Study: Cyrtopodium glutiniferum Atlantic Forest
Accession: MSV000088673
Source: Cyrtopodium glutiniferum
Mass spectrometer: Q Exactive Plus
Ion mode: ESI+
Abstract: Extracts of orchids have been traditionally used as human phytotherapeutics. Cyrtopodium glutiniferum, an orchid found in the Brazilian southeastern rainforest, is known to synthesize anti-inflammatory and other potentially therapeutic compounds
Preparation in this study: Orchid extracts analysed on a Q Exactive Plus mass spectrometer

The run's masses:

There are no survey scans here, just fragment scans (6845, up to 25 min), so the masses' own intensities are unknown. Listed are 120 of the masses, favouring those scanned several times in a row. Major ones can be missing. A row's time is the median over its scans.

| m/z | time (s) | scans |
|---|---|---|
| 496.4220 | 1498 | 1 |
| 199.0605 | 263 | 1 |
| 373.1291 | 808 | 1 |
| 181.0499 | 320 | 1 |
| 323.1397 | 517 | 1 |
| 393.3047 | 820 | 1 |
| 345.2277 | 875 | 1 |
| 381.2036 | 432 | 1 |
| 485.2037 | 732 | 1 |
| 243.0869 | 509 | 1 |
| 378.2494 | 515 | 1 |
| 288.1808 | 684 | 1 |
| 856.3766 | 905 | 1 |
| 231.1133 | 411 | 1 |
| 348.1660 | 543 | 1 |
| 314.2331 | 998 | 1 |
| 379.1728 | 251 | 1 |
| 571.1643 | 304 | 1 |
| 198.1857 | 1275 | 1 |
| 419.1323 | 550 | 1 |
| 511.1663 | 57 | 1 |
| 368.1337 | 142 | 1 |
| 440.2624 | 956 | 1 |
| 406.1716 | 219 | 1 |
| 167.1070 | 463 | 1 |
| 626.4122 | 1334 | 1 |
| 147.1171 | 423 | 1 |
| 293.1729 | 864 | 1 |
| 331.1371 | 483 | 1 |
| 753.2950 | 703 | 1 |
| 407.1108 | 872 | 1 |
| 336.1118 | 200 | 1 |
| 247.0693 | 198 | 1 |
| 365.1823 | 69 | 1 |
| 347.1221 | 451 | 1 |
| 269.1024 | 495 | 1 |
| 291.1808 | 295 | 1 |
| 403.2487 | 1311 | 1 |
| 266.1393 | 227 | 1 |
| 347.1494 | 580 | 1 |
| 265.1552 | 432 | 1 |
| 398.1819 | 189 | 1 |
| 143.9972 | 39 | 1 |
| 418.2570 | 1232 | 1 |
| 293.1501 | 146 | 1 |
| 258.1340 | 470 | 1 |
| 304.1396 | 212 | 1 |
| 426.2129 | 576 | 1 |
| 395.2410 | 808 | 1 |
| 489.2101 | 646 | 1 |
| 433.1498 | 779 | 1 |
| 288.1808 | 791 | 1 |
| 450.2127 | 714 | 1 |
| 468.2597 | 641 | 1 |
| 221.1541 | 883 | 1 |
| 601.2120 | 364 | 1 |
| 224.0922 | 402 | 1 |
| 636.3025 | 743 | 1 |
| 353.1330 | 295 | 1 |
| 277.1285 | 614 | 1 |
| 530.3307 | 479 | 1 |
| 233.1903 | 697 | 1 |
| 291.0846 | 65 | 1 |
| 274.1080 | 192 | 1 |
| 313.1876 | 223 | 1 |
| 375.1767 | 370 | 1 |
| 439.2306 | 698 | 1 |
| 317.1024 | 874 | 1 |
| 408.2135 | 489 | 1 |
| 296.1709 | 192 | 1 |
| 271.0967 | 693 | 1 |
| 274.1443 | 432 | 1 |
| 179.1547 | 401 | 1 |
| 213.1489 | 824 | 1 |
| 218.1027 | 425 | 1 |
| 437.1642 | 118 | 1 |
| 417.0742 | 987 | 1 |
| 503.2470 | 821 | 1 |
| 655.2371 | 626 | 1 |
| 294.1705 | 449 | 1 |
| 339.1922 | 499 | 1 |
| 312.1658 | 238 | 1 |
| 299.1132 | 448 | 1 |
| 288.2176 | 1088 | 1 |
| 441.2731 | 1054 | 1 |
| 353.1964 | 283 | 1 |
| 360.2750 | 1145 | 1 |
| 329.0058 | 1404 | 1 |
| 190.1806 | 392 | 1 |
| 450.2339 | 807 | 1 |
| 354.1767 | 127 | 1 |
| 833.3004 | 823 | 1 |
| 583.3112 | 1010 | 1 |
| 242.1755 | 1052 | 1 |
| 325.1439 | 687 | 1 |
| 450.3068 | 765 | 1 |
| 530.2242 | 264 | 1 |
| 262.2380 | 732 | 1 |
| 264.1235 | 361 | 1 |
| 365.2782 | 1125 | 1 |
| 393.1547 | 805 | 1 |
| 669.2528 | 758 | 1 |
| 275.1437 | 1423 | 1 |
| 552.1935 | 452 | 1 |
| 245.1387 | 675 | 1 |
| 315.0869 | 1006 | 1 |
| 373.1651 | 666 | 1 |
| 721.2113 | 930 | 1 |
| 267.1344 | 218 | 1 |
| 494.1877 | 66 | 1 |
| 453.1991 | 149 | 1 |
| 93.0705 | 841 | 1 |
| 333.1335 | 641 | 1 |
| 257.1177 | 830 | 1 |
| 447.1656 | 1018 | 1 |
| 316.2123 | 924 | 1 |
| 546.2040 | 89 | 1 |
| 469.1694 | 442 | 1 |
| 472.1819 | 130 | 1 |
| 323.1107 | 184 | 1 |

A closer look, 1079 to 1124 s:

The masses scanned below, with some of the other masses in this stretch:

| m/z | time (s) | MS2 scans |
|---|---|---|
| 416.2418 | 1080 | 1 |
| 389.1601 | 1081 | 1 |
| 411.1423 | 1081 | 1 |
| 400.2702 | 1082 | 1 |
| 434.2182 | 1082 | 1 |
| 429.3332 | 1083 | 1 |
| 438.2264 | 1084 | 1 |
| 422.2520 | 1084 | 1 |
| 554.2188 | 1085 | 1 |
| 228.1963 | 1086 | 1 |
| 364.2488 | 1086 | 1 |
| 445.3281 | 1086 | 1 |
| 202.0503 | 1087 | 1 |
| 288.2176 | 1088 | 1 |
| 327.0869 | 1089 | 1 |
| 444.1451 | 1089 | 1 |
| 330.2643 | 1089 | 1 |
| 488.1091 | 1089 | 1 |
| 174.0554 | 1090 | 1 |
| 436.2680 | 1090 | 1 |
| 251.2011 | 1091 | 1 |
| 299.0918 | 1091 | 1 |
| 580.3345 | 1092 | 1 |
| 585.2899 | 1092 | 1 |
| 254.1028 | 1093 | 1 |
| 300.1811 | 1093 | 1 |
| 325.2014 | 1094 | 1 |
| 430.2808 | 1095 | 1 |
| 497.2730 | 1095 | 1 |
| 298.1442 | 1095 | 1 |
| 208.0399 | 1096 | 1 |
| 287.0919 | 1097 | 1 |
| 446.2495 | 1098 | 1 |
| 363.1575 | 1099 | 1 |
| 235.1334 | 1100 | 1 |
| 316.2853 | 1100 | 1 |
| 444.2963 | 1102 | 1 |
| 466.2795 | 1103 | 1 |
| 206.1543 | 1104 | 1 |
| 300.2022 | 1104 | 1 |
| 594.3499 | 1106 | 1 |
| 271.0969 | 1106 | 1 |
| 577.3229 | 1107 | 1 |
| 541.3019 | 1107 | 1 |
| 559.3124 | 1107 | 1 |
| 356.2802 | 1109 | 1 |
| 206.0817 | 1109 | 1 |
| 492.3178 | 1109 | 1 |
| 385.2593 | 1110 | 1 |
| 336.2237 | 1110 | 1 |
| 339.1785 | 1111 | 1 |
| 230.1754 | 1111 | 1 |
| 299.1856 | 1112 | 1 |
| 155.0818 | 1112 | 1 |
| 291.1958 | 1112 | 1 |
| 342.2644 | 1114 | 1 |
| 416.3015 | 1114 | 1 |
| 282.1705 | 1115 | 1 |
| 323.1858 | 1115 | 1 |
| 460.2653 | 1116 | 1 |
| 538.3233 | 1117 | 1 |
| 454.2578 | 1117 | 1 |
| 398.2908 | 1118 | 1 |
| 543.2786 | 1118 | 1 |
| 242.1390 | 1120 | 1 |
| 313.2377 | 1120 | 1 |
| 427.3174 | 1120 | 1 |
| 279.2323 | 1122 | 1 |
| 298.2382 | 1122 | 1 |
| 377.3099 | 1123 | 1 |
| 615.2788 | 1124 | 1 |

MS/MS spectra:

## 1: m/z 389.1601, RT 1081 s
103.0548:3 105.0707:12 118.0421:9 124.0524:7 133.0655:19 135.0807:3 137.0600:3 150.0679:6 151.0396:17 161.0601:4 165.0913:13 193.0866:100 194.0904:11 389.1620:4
The ion is C21H25O7+.
Peak formulas, by exact mass:
  105.0707 C8H9+
  133.0655 C9H9O+
  151.0396 C8H7O3+
  165.0913 C10H13O2+
  193.0866 C11H13O3+ loss of C10H12O4
  389.1620 C21H25O7+ (precursor)

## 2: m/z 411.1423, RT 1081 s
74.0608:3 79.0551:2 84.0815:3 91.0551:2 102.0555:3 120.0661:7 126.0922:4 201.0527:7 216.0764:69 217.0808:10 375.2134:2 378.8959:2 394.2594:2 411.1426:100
Ion C21H24NaO7+, likely [M+Na]+ of C21H24O7; structure open.
Chance of each structure for C21H24O7 [M+Na]+:
  C=CCc1cc(OC)c(OC(C)C(O)c2cc(O)c3c(c2)OCO3)c(OC)c1 (in silico), p=6%
  C=CCc1cc(OC)c(OC(CO)C(=O)c2ccc(O)c(OC)c2)c(OC)c1 (in silico), p=3%
  C=CCc1cc(OC)c(OC(C)C(O)c2cc3c(cc2O)OCO3)c(OC)c1 (in silico), p=3%
  other, p=88%
Peak formulas, by exact mass:
  201.0527 C10H10NaO3+
  216.0764 C11H13NaO3+•
  411.1426 C21H24NaO7+ (precursor)

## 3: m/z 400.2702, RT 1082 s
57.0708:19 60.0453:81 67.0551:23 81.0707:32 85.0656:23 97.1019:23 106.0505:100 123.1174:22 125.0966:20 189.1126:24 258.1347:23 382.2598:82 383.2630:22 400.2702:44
Ion C21H38NO6+, likely [M+H]+ of C21H37NO6; structure open.
Peak formulas, by exact mass:
  57.0708 C4H9+
  60.0453 C2H6NO+
  67.0551 C5H7+
  81.0707 C6H9+
  85.0656 C5H9O+
  97.1019 C7H13+
  106.0505 C3H8NO3+
  123.1174 C9H15+
  125.0966 C8H13O+
  189.1126 C9H17O4+
  258.1347 C12H20NO5+ loss of C9H18O
  382.2598 C21H36NO5+ loss of H2O
  400.2702 C21H38NO6+ (precursor)

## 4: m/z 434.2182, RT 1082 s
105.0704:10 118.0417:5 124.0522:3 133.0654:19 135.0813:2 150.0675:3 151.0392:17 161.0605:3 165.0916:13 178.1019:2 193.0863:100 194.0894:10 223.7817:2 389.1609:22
Ion C23H32NO7+, likely [M+NH4]+ of C23H28O7; structure open.
Chance of each structure for C23H28O7 [M+NH4]+:
  C=CCc1cc(OC)c(OC(C)C(OC(C)=O)c2ccc(O)c(OC)c2)c(OC)c1, p=6%
  C=CCc1cc(OC)c(OC(C)C(=O)c2cc(OC)c(OC)c(OC)c2)c(OC)c1, p=4%
  other, p=90%
Peak formulas, by exact mass:
  105.0704 C8H9+
  133.0654 C9H9O+
  151.0392 C8H7O3+
  165.0916 C10H13O2+
  193.0863 C11H13O3+
  389.1609 C21H25O7+ loss of C2H7N

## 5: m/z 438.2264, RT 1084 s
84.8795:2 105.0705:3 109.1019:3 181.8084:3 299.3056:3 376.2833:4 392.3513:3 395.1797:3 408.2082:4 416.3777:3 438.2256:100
The ion is C21H37KNO6+. Another ion of the same compound would help confirm this.

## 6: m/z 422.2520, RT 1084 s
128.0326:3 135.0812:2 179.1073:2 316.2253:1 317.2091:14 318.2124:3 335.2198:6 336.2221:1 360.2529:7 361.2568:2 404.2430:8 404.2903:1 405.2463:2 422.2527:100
Ion C21H37NNaO6+, likely [M+Na]+ of C21H37NO6; structure open.

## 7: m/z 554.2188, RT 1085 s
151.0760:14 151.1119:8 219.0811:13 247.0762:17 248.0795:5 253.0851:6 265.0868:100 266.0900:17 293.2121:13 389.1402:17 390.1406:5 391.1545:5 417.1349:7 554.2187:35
Best ion formula, uncertain: C33H32NO7+. This scan alone may not settle the call.
Peak formulas, by exact mass:
  151.0760 C9H11O2+
  151.1119 C10H15O+
  219.0811 C16H11O+
  247.0762 C17H11O2+
  265.0868 C17H13O3+
  389.1402 C24H21O5+ loss of C9H11NO2
  417.1349 C25H21O6+ loss of C8H11NO
  554.2187 C33H32NO7+ (precursor)

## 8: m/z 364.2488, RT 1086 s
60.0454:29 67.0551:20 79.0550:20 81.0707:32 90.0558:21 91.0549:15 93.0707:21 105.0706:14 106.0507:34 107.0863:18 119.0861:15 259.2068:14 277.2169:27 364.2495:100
The ion is C21H34NO4+. Likely class: Carboxylic acids and derivatives.
Peak formulas, by exact mass:
  60.0454 C2H6NO+
  67.0551 C5H7+
  79.0550 C6H7+
  81.0707 C6H9+
  90.0558 C3H8NO2+
  91.0549 C7H7+
  93.0707 C7H9+
  105.0706 C8H9+
  106.0507 C3H8NO3+
  107.0863 C8H11+
  119.0861 C9H11+
  259.2068 C18H27O+ loss of C3H7NO3
  277.2169 C18H29O2+ loss of C3H5NO2
  364.2495 C21H34NO4+ (precursor)

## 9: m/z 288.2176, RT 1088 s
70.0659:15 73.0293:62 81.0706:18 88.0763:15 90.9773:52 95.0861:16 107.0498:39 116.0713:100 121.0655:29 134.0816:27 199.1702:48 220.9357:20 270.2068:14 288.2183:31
The ion is C15H30NO4+.
Peak formulas, by exact mass:
  70.0659 C4H8N+
  73.0293 C3H5O2+
  81.0706 C6H9+
  88.0763 C4H10NO+
  95.0861 C7H11+ loss of C8H19NO4
  107.0498 C7H7O+
  116.0713 C5H10NO2+ loss of C10H20O2
  121.0655 C8H9O+
  134.0816 C5H12NO3+ loss of C10H18O
  199.1702 C12H23O2+ loss of C3H7NO2
  270.2068 C15H28NO3+ loss of H2O
  288.2183 C15H30NO4+ (precursor)

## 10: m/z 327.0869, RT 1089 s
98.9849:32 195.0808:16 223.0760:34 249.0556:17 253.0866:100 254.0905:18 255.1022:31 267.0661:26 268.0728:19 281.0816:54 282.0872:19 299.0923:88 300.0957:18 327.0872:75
Ion C18H15O6+, likely [M+H]+ of C18H14O6; structure open.
Peak formulas, by exact mass:
  195.0808 C14H11O+ loss of C4H4O5
  223.0760 C15H11O2+ loss of C3H4O4
  249.0556 C16H9O3+ loss of C2H6O3
  253.0866 C16H13O3+ loss of C2H2O3
  255.1022 C16H15O3+ loss of C2O3
  267.0661 C16H11O4+ loss of C2H4O2
  281.0816 C17H13O4+ loss of CH2O2
  299.0923 C17H15O5+ loss of CO
  327.0872 C18H15O6+ (precursor)

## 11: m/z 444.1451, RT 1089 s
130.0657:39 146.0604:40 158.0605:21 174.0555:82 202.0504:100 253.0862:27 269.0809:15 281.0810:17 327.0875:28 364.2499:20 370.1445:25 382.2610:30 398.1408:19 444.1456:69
Ion C26H22NO6+, likely [M+H]+ of C26H21NO6; structure open.
Peak formulas, by exact mass:
  130.0657 C9H8N+
  146.0604 C9H8NO+
  158.0605 C10H8NO+
  174.0555 C10H8NO2+
  202.0504 C11H8NO3+
  327.0875 C18H15O6+ loss of C8H7N
  398.1408 C25H20NO4+ loss of CH2O2
  444.1456 C26H22NO6+ (precursor)

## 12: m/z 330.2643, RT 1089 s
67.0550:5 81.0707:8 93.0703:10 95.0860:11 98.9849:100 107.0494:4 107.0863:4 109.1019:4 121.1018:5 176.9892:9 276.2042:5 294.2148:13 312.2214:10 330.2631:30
Ion C18H36NO4+, likely [M+NH4]+ of C18H32O4; structure open. Much of the strong signal is not assigned to this ion.

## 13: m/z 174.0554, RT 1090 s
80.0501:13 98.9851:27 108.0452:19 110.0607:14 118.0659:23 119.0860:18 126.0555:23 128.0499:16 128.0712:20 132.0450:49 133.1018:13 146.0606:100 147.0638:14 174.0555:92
The ion is C10H8NO2+.
Peak formulas, by exact mass:
  108.0452 C6H6NO+ loss of C4H2O
  118.0659 C8H8N+ loss of C2O2
  128.0499 C9H6N+ loss of CH2O2
  132.0450 C8H6NO+ loss of C2H2O
  146.0606 C9H8NO+ loss of CO
  174.0555 C10H8NO2+ (precursor)

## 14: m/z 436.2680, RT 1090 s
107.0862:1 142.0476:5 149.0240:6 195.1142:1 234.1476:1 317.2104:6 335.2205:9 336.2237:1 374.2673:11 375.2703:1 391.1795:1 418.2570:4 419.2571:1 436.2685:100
Ion C22H39NNaO6+, likely [M+Na]+ of C22H39NO6; structure open. Likely class: Carboxylic acids and derivatives.
Peak formulas, by exact mass:
  107.0862 C8H11+
  142.0476 C4H9NNaO3+
  149.0240 C8H5O3+
  234.1476 C12H21NNaO2+
  317.2104 C18H30NaO3+ loss of C4H9NO3
  335.2205 C18H32NaO4+ loss of C4H7NO2
  436.2685 C22H39NNaO6+ (precursor)

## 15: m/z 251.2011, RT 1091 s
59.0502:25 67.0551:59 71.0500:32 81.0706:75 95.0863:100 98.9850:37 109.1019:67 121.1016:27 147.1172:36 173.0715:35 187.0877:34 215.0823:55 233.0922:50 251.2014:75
The ion is C16H27O2+.
Peak formulas, by exact mass:
  59.0502 C3H7O+ loss of C13H20O
  67.0551 C5H7+ loss of C11H20O2
  71.0500 C4H7O+ loss of C12H20O
  81.0706 C6H9+ loss of C10H18O2
  95.0863 C7H11+ loss of C9H16O2
  109.1019 C8H13+ loss of C8H14O2
  121.1016 C9H13+ loss of C7H14O2
  147.1172 C11H15+ loss of C5H12O2
  251.2014 C16H27O2+ (precursor)

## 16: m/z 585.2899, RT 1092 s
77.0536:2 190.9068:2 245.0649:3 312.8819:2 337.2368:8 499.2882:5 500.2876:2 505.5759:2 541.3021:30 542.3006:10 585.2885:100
Ion C27H46NaO12+, likely [M+Na]+ of C27H46O12; structure open.
Peak formulas, by exact mass:
  245.0649 C8H14NaO7+
  337.2368 C18H34NaO4+
  541.3021 C26H46NaO10+ loss of CO2
  585.2885 C27H46NaO12+ (precursor)

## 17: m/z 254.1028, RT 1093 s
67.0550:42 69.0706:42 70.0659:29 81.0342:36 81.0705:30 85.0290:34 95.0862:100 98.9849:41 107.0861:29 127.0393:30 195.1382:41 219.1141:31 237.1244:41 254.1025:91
Best ion formula, uncertain: C12H16NO5+.
Peak formulas, by exact mass:
  67.0550 C5H7+ loss of C7H9NO5
  69.0706 C5H9+ loss of C7H7NO5
  70.0659 C4H8N+ loss of C8H8O5
  81.0342 C5H5O+ loss of C7H11NO4
  81.0705 C6H9+ loss of C6H7NO5
  85.0290 C4H5O2+ loss of C8H11NO3
  95.0862 C7H11+ loss of C5H5NO5
  107.0861 C8H11+ loss of C4H5NO5
  127.0393 C6H7O3+ loss of C6H9NO2
  254.1025 C12H16NO5+ (precursor)

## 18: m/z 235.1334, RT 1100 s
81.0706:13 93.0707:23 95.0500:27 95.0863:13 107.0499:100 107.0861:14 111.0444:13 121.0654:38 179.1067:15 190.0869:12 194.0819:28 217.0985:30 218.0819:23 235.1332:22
The ion is C14H19O3+.
Peak formulas, by exact mass:
  81.0706 C6H9+ loss of C8H10O3
  93.0707 C7H9+ loss of C7H10O3
  95.0500 C6H7O+ loss of C8H12O2
  95.0863 C7H11+ loss of C7H8O3
  107.0499 C7H7O+ loss of C7H12O2
  107.0861 C8H11+ loss of C6H8O3
  111.0444 C6H7O2+ loss of C8H12O
  121.0654 C8H9O+ loss of C6H10O2
  179.1067 C11H15O2+ loss of C3H4O
  235.1332 C14H19O3+ (precursor)

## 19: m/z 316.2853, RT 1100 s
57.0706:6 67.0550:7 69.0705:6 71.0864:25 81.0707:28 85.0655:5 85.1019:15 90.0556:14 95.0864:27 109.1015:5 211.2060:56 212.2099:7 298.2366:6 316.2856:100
The ion is C18H38NO3+.
Peak formulas, by exact mass:
  57.0706 C4H9+
  67.0550 C5H7+
  69.0705 C5H9+
  71.0864 C5H11+
  81.0707 C6H9+
  85.0655 C5H9O+
  85.1019 C6H13+
  90.0556 C3H8NO2+
  95.0864 C7H11+
  109.1015 C8H13+
  211.2060 C14H27O+ loss of C4H11NO2
  316.2856 C18H38NO3+ (precursor)

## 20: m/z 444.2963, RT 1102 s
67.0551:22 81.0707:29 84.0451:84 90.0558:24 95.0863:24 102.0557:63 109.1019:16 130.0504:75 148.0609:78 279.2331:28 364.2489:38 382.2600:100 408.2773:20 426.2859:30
Ion C23H42NO7+, likely [M+H]+ of C23H41NO7; structure open. Likely class: Carboxylic acids and derivatives.
Chance of each structure for C23H41NO7 [M+H]+:
  2-(17-carboxyheptadecanoylamino)pentanedioic acid, O=C(O)CCCCCCCCCCCCCCCCC(=O)NC(CCC(=O)O)C(=O)O, p=10%
  other, p=90%
Peak formulas, by exact mass:
  67.0551 C5H7+
  81.0707 C6H9+
  84.0451 C4H6NO+
  90.0558 C3H8NO2+
  95.0863 C7H11+
  102.0557 C4H8NO2+
  109.1019 C8H13+
  130.0504 C5H8NO3+
  148.0609 C5H10NO4+
  279.2331 C18H31O2+ loss of C5H11NO5
  382.2600 C21H36NO5+ loss of C2H6O2
  408.2773 C23H38NO5+ loss of 2 H2O
  426.2859 C23H40NO6+ loss of H2O

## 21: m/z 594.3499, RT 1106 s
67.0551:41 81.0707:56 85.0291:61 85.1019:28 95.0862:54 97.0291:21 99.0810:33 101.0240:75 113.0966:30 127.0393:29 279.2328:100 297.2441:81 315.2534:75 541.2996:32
Ion C28H52NO12+, likely [M+NH4]+ of C28H48O12; structure open.
Peak formulas, by exact mass:
  67.0551 C5H7+
  81.0707 C6H9+
  85.0291 C4H5O2+
  85.1019 C6H13+
  95.0862 C7H11+
  97.0291 C5H5O2+
  99.0810 C6H11O+
  101.0240 C4H5O3+
  113.0966 C7H13O+
  127.0393 C6H7O3+
  279.2328 C18H31O2+
  297.2441 C18H33O3+

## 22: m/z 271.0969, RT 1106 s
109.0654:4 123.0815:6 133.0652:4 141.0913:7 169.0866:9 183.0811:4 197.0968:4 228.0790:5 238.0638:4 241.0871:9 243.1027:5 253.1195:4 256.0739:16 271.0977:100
Ion C16H15O4+, likely [M+H]+ of C16H14O4; structure open.
Peak formulas, by exact mass:
  109.0654 C7H9O+ loss of C9H6O3
  123.0815 C8H11O+ loss of C8H4O3
  133.0652 C9H9O+ loss of C7H6O3
  183.0811 C13H11O+ loss of C3H4O3
  197.0968 C14H13O+ loss of C2H2O3
  228.0790 C14H12O3+•
  238.0638 C15H10O3+•
  241.0871 C15H13O3+ loss of CH2O
  243.1027 C15H15O3+ loss of CO
  256.0739 C15H12O4+•
  271.0977 C16H15O4+ (precursor)

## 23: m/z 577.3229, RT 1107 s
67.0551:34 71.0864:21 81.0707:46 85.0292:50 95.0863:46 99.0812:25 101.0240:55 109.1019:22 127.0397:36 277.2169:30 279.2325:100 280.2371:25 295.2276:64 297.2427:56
Appears at about the same time as scan 21, and the two masses fit one molecule, C28H48O12, as [M+NH4]+ there and [M+H]+ here. That would make the ion C28H49O12+.
Peak formulas, by exact mass:
  67.0551 C5H7+
  71.0864 C5H11+
  81.0707 C6H9+
  85.0292 C4H5O2+
  95.0863 C7H11+
  99.0812 C6H11O+
  101.0240 C4H5O3+
  109.1019 C8H13+
  127.0397 C6H7O3+
  277.2169 C18H29O2+
  279.2325 C18H31O2+
  295.2276 C18H31O3+

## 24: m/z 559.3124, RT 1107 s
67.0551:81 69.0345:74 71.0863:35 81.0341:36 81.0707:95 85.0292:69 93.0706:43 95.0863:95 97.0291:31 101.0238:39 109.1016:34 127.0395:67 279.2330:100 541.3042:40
Appears at about the same time as scan 21, and together they fit one molecule, C28H48O12, as [M+NH4]+ there and [M+H-H2O]+ here. The ion is then C28H47O11+.
Peak formulas, by exact mass:
  67.0551 C5H7+
  69.0345 C4H5O+
  71.0863 C5H11+
  81.0341 C5H5O+
  81.0707 C6H9+
  85.0292 C4H5O2+
  93.0706 C7H9+
  95.0863 C7H11+
  97.0291 C5H5O2+
  101.0238 C4H5O3+
  109.1016 C8H13+
  127.0395 C6H7O3+
  279.2330 C18H31O2+
  541.3042 C28H45O10+ loss of H2O

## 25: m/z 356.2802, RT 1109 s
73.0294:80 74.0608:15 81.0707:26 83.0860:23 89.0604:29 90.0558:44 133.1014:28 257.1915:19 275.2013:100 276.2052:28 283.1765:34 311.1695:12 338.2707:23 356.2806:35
The ion is C20H38NO4+.
Peak formulas, by exact mass:
  73.0294 C3H5O2+
  74.0608 C3H8NO+
  81.0707 C6H9+
  83.0860 C6H11+
  90.0558 C3H8NO2+
  133.1014 C10H13+
  257.1915 C18H25O+
  275.2013 C18H27O2+
  338.2707 C20H36NO3+ loss of H2O
  356.2806 C20H38NO4+ (precursor)

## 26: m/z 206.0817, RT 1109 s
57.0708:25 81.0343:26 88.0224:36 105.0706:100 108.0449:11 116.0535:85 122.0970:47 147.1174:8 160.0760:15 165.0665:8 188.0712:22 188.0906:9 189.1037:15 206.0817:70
The ion is C11H12NO3+.
Peak formulas, by exact mass:
  81.0343 C5H5O+ loss of C6H7NO2
  105.0706 C8H9+ loss of C3H3NO3
  108.0449 C6H6NO+ loss of C5H6O2
  122.0970 C8H12N+ loss of C3O3
  160.0760 C10H10NO+ loss of CH2O2
  188.0712 C11H10NO2+ loss of H2O
  206.0817 C11H12NO3+ (precursor)

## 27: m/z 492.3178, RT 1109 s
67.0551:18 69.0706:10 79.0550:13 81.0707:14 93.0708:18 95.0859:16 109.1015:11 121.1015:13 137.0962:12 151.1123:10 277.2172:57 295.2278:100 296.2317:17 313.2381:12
Ion C24H46NO9+, likely [M+NH4]+ of C24H42O9; structure open. Likely class: Fatty Acyls.
Peak formulas, by exact mass:
  67.0551 C5H7+
  69.0706 C5H9+
  79.0550 C6H7+
  81.0707 C6H9+
  93.0708 C7H9+
  95.0859 C7H11+
  109.1015 C8H13+
  121.1015 C9H13+
  137.0962 C9H13O+
  151.1123 C10H15O+
  295.2278 C18H31O3+ loss of C6H15NO6
  313.2381 C18H33O4+ loss of C6H13NO5

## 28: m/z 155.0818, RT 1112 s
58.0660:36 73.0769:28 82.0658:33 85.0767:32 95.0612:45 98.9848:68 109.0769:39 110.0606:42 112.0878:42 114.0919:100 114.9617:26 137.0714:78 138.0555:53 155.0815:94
The ion is C7H11N2O2+.
Peak formulas, by exact mass:
  58.0660 C3H8N+ loss of C4H3NO2
  73.0769 C3H9N2+ loss of C4H2O2
  82.0658 C5H8N+ loss of C2H3NO2
  85.0767 C4H9N2+ loss of C3H2O2
  95.0612 C5H7N2+ loss of C2H4O2
  109.0769 C6H9N2+ loss of CH2O2
  110.0606 C6H8NO+ loss of CH3NO
  137.0714 C7H9N2O+ loss of H2O
  138.0555 C7H8NO2+ loss of NH3
  155.0815 C7H11N2O2+ (precursor)

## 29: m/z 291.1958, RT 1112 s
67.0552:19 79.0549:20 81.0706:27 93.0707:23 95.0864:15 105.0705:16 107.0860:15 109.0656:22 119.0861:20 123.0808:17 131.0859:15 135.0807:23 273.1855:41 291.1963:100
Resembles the [M+H-2H2O]+ spectrum of FA 18:2;O3 (m/z 293.2111); the precursor differs by -H2. 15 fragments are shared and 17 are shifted. That gives C18H27O3+. Treat the relationship as a lead only.
Peak formulas, by exact mass:
  67.0552 C5H7+
  79.0549 C6H7+
  81.0706 C6H9+
  93.0707 C7H9+ loss of C11H18O3
  95.0864 C7H11+ loss of C11H16O3
  105.0705 C8H9+ loss of C10H18O3
  107.0860 C8H11+ loss of C10H16O3
  109.0656 C7H9O+ loss of C11H18O2
  119.0861 C9H11+ loss of C9H16O3
  123.0808 C8H11O+ loss of C10H16O2
  131.0859 C10H11+ loss of C8H16O3
  135.0807 C9H11O+ loss of C9H16O2
  273.1855 C18H25O2+ loss of H2O
  291.1963 C18H27O3+ (precursor)

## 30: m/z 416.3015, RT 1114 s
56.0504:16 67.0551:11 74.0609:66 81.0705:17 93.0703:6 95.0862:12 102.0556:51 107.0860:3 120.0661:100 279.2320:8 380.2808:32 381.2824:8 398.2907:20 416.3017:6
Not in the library, but it fragments like 3-hydroxyhexadecanoyl homoserine (CCCCCCCCCCCCCC(O)CC(=O)NC(CCO)C(=O)O) offset by +42.0106 = +C2H2O. 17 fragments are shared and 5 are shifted. That gives C22H41NO6 ([M+H]+). The formula is firmer than the structure.
Peak formulas, by exact mass:
  56.0504 C3H6N+
  67.0551 C5H7+
  74.0609 C3H8NO+
  81.0705 C6H9+
  93.0703 C7H9+
  95.0862 C7H11+
  102.0556 C4H8NO2+
  107.0860 C8H11+
  120.0661 C4H10NO3+
  380.2808 C22H38NO4+ loss of 2 H2O
  416.3017 C22H42NO6+ (precursor)

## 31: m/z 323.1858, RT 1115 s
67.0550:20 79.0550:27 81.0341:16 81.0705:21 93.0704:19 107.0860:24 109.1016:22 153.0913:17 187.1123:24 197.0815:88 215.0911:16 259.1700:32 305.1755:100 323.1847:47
The ion is C18H27O5+.
Peak formulas, by exact mass:
  67.0550 C5H7+
  79.0550 C6H7+
  81.0341 C5H5O+
  81.0705 C6H9+
  93.0704 C7H9+
  107.0860 C8H11+
  109.1016 C8H13+
  153.0913 C9H13O2+ loss of C9H14O3
  187.1123 C13H15O+ loss of C5H12O4
  197.0815 C10H13O4+ loss of C8H14O
  259.1700 C17H23O2+ loss of CH2O2 + H2O
  305.1755 C18H25O4+ loss of H2O
  323.1847 C18H27O5+ (precursor)

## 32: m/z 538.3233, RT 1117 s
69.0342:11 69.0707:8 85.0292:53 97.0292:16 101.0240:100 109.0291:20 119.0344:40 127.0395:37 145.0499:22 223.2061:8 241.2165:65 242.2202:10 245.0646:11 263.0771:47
Ion C25H48NO11+, likely [M+NH4]+ of C25H44O11; structure open.
Peak formulas, by exact mass:
  69.0342 C4H5O+
  69.0707 C5H9+
  85.0292 C4H5O2+
  97.0292 C5H5O2+
  101.0240 C4H5O3+
  109.0291 C6H5O2+
  119.0344 C4H7O4+
  127.0395 C6H7O3+
  145.0499 C6H9O4+
  223.2061 C15H27O+
  241.2165 C15H29O2+
  263.0771 C10H15O8+

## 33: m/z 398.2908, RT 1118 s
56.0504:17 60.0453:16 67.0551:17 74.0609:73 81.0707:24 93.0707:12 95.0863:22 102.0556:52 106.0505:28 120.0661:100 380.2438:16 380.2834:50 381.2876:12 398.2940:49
Elutes with scan 30, and together they fit one molecule, C22H41NO6, as [M+H]+ there and [M+H-H2O]+ here. So this ion is probably C22H40NO5+.
Peak formulas, by exact mass:
  56.0504 C3H6N+
  60.0453 C2H6NO+
  67.0551 C5H7+
  74.0609 C3H8NO+
  81.0707 C6H9+
  93.0707 C7H9+
  95.0863 C7H11+
  102.0556 C4H8NO2+
  106.0505 C3H8NO3+
  120.0661 C4H10NO3+
  398.2940 C22H40NO5+ (precursor)

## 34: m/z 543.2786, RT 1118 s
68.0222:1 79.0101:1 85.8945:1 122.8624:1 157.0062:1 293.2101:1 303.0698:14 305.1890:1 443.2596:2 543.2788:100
Elutes with scan 32, and the two masses fit one molecule, C25H44O11, as [M+NH4]+ there and [M+Na]+ here. The ion is then C25H44NaO11+.
Peak formulas, by exact mass:
  293.2101 C16H30NaO3+
  303.0698 C10H16NaO9+
  543.2788 C25H44NaO11+ (precursor)

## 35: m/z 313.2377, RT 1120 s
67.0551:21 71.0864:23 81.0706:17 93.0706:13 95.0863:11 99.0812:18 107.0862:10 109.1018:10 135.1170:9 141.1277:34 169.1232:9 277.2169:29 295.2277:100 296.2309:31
The ion is C18H33O4+.
Peak formulas, by exact mass:
  67.0551 C5H7+
  71.0864 C5H11+
  81.0706 C6H9+
  93.0706 C7H9+
  95.0863 C7H11+
  99.0812 C6H11O+
  107.0862 C8H11+
  109.1018 C8H13+
  135.1170 C10H15+ loss of C8H18O4
  141.1277 C9H17O+ loss of C9H16O3
  169.1232 C10H17O2+ loss of C8H16O2
  277.2169 C18H29O2+ loss of 2 H2O
  295.2277 C18H31O3+ loss of H2O

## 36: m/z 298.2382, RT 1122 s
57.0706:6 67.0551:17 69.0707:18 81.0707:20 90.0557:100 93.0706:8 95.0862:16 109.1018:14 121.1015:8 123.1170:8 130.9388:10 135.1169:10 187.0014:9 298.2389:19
Ion C17H32NO3+, likely [M+H]+ of C17H31NO3; structure open. Likely class: Carboxylic acids and derivatives.
Peak formulas, by exact mass:
  57.0706 C4H9+
  67.0551 C5H7+
  69.0707 C5H9+
  81.0707 C6H9+
  90.0557 C3H8NO2+
  93.0706 C7H9+
  95.0862 C7H11+
  109.1018 C8H13+ loss of C9H19NO3
  121.1015 C9H13+ loss of C8H19NO3
  123.1170 C9H15+ loss of C8H17NO3
  135.1169 C10H15+ loss of C7H17NO3
  298.2389 C17H32NO3+ (precursor)

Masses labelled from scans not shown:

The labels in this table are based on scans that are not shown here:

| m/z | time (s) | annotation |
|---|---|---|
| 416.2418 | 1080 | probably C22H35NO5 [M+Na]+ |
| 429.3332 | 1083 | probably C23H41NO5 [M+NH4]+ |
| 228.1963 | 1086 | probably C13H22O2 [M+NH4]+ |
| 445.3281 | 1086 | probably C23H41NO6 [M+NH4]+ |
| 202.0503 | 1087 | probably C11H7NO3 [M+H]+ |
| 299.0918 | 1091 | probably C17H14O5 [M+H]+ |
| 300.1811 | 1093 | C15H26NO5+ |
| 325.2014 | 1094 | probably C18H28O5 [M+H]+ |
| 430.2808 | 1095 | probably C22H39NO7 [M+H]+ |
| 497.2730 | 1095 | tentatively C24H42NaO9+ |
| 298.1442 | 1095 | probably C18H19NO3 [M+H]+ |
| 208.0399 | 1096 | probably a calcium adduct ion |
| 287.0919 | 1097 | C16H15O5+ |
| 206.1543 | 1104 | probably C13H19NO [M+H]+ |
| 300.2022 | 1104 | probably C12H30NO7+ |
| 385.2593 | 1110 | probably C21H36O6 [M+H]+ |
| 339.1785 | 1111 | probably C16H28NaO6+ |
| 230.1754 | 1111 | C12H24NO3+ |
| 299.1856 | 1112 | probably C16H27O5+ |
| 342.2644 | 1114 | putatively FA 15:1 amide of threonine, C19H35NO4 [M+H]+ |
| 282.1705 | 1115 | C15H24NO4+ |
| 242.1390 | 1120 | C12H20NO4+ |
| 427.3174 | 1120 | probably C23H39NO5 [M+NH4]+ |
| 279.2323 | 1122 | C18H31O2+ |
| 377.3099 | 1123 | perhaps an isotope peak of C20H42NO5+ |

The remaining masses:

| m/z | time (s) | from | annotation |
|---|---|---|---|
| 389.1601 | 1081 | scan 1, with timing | probably [M+H]+ of the molecule that gives 411.1423 (C21H24O7) |
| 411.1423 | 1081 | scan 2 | probably C21H24O7 [M+Na]+ |
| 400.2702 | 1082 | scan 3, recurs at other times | probably C21H37NO6 [M+H]+ (perhaps background, or a peak's tail) |
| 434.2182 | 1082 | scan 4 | probably C23H28O7 [M+NH4]+ |
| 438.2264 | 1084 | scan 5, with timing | probably [M+K]+ of the molecule that gives 422.2520 (C21H37NO6) |
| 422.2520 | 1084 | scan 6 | probably C21H37NO6 [M+Na]+ |
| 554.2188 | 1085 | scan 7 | tentatively C33H32NO7+ |
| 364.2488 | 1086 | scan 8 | C21H34NO4+ |
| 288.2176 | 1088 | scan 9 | C15H30NO4+ |
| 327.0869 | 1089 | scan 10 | probably C18H14O6 [M+H]+ |
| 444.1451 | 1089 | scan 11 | probably C26H21NO6 [M+H]+ |
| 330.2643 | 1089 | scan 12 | probably C18H32O4 [M+NH4]+ (the spectrum may be mixed) |
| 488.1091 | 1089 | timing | probably [M+2Na-H]+ of the molecule that gives 444.1451 (C26H21NO6) |
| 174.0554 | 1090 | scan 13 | C10H8NO2+ |
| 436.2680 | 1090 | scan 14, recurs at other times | probably C22H39NO6 [M+Na]+ (perhaps background, or a peak's tail) |
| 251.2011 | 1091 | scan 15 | C16H27O2+ |
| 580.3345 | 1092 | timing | probably [M+NH4]+ of the molecule that gives 585.2899 (C27H46O12) |
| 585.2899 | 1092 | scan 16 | probably C27H46O12 [M+Na]+ |
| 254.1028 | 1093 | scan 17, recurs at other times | tentatively C12H16NO5+ (perhaps background, or a peak's tail) |
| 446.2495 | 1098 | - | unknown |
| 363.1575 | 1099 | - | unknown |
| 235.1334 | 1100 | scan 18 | C14H19O3+ |
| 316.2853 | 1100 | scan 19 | C18H38NO3+ |
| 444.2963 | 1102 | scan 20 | probably C23H41NO7 [M+H]+ |
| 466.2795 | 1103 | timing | probably [M+Na]+ of the molecule that gives 444.2963 (C23H41NO7) |
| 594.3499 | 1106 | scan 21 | probably C28H48O12 [M+NH4]+ |
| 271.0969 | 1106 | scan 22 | probably C16H14O4 [M+H]+ |
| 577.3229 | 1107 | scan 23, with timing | probably [M+H]+ of the molecule that gives 594.3499 (C28H48O12) |
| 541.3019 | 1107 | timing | probably [M+H-2H2O]+ of the molecule that gives 594.3499 (C28H48O12) |
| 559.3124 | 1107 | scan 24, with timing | probably [M+H-H2O]+ of the molecule that gives 594.3499 (C28H48O12) |
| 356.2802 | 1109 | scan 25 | C20H38NO4+ |
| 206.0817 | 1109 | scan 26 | C11H12NO3+ |
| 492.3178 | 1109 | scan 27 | probably C24H42O9 [M+NH4]+ |
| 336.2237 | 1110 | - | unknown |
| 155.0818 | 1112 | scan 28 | C7H11N2O2+ |
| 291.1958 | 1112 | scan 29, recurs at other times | C18H27O3+ (perhaps background, or a peak's tail) |
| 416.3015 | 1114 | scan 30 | probably C22H41NO6 [M+H]+ |
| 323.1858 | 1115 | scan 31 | C18H27O5+ |
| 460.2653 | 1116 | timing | probably [M+2Na-H]+ of the molecule that gives 416.3015 (C22H41NO6) |
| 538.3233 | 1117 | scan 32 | probably C25H44O11 [M+NH4]+ |
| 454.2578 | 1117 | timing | probably [M+K]+ of the molecule that gives 416.3015 (C22H41NO6) |
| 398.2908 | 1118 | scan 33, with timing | probably [M+H-H2O]+ of the molecule that gives 416.3015 (C22H41NO6) |
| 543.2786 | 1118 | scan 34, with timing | probably [M+Na]+ of the molecule that gives 538.3233 (C25H44O11) |
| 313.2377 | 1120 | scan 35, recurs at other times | C18H33O4+ (perhaps background, or a peak's tail) |
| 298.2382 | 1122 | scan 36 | probably C17H31NO3 [M+H]+ |
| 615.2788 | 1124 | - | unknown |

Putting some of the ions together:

- At 1081 s, 2 masses probably come from one molecule, C21H24O7: 411.1423 [M+Na]+ and 389.1601 [M+H]+.
- At 1084 s, 2 masses probably come from one molecule, C21H37NO6: 422.2520 [M+Na]+ and 438.2264 [M+K]+.
- At 1089 s, 2 masses probably come from one molecule, C26H21NO6: 444.1451 [M+H]+ and 488.1091 [M+2Na-H]+.
- At 1092 s, 2 masses probably come from one molecule, C27H46O12: 585.2899 [M+Na]+ and 580.3345 [M+NH4]+.
- At 1102 s, 2 masses probably come from one molecule, C23H41NO7: 444.2963 [M+H]+ and 466.2795 [M+Na]+.
- At 1106 s, 4 masses probably come from one molecule, C28H48O12: 594.3499 [M+NH4]+, 577.3229 [M+H]+, 559.3124 [M+H-H2O]+ and 541.3019 [M+H-2H2O]+.
- At 1114 s, 4 masses probably come from one molecule, C22H41NO6: 416.3015 [M+H]+, 454.2578 [M+K]+, 398.2908 [M+H-H2O]+ and 460.2653 [M+2Na-H]+.
- At 1117 s, 2 masses probably come from one molecule, C25H44O11: 538.3233 [M+NH4]+ and 543.2786 [M+Na]+.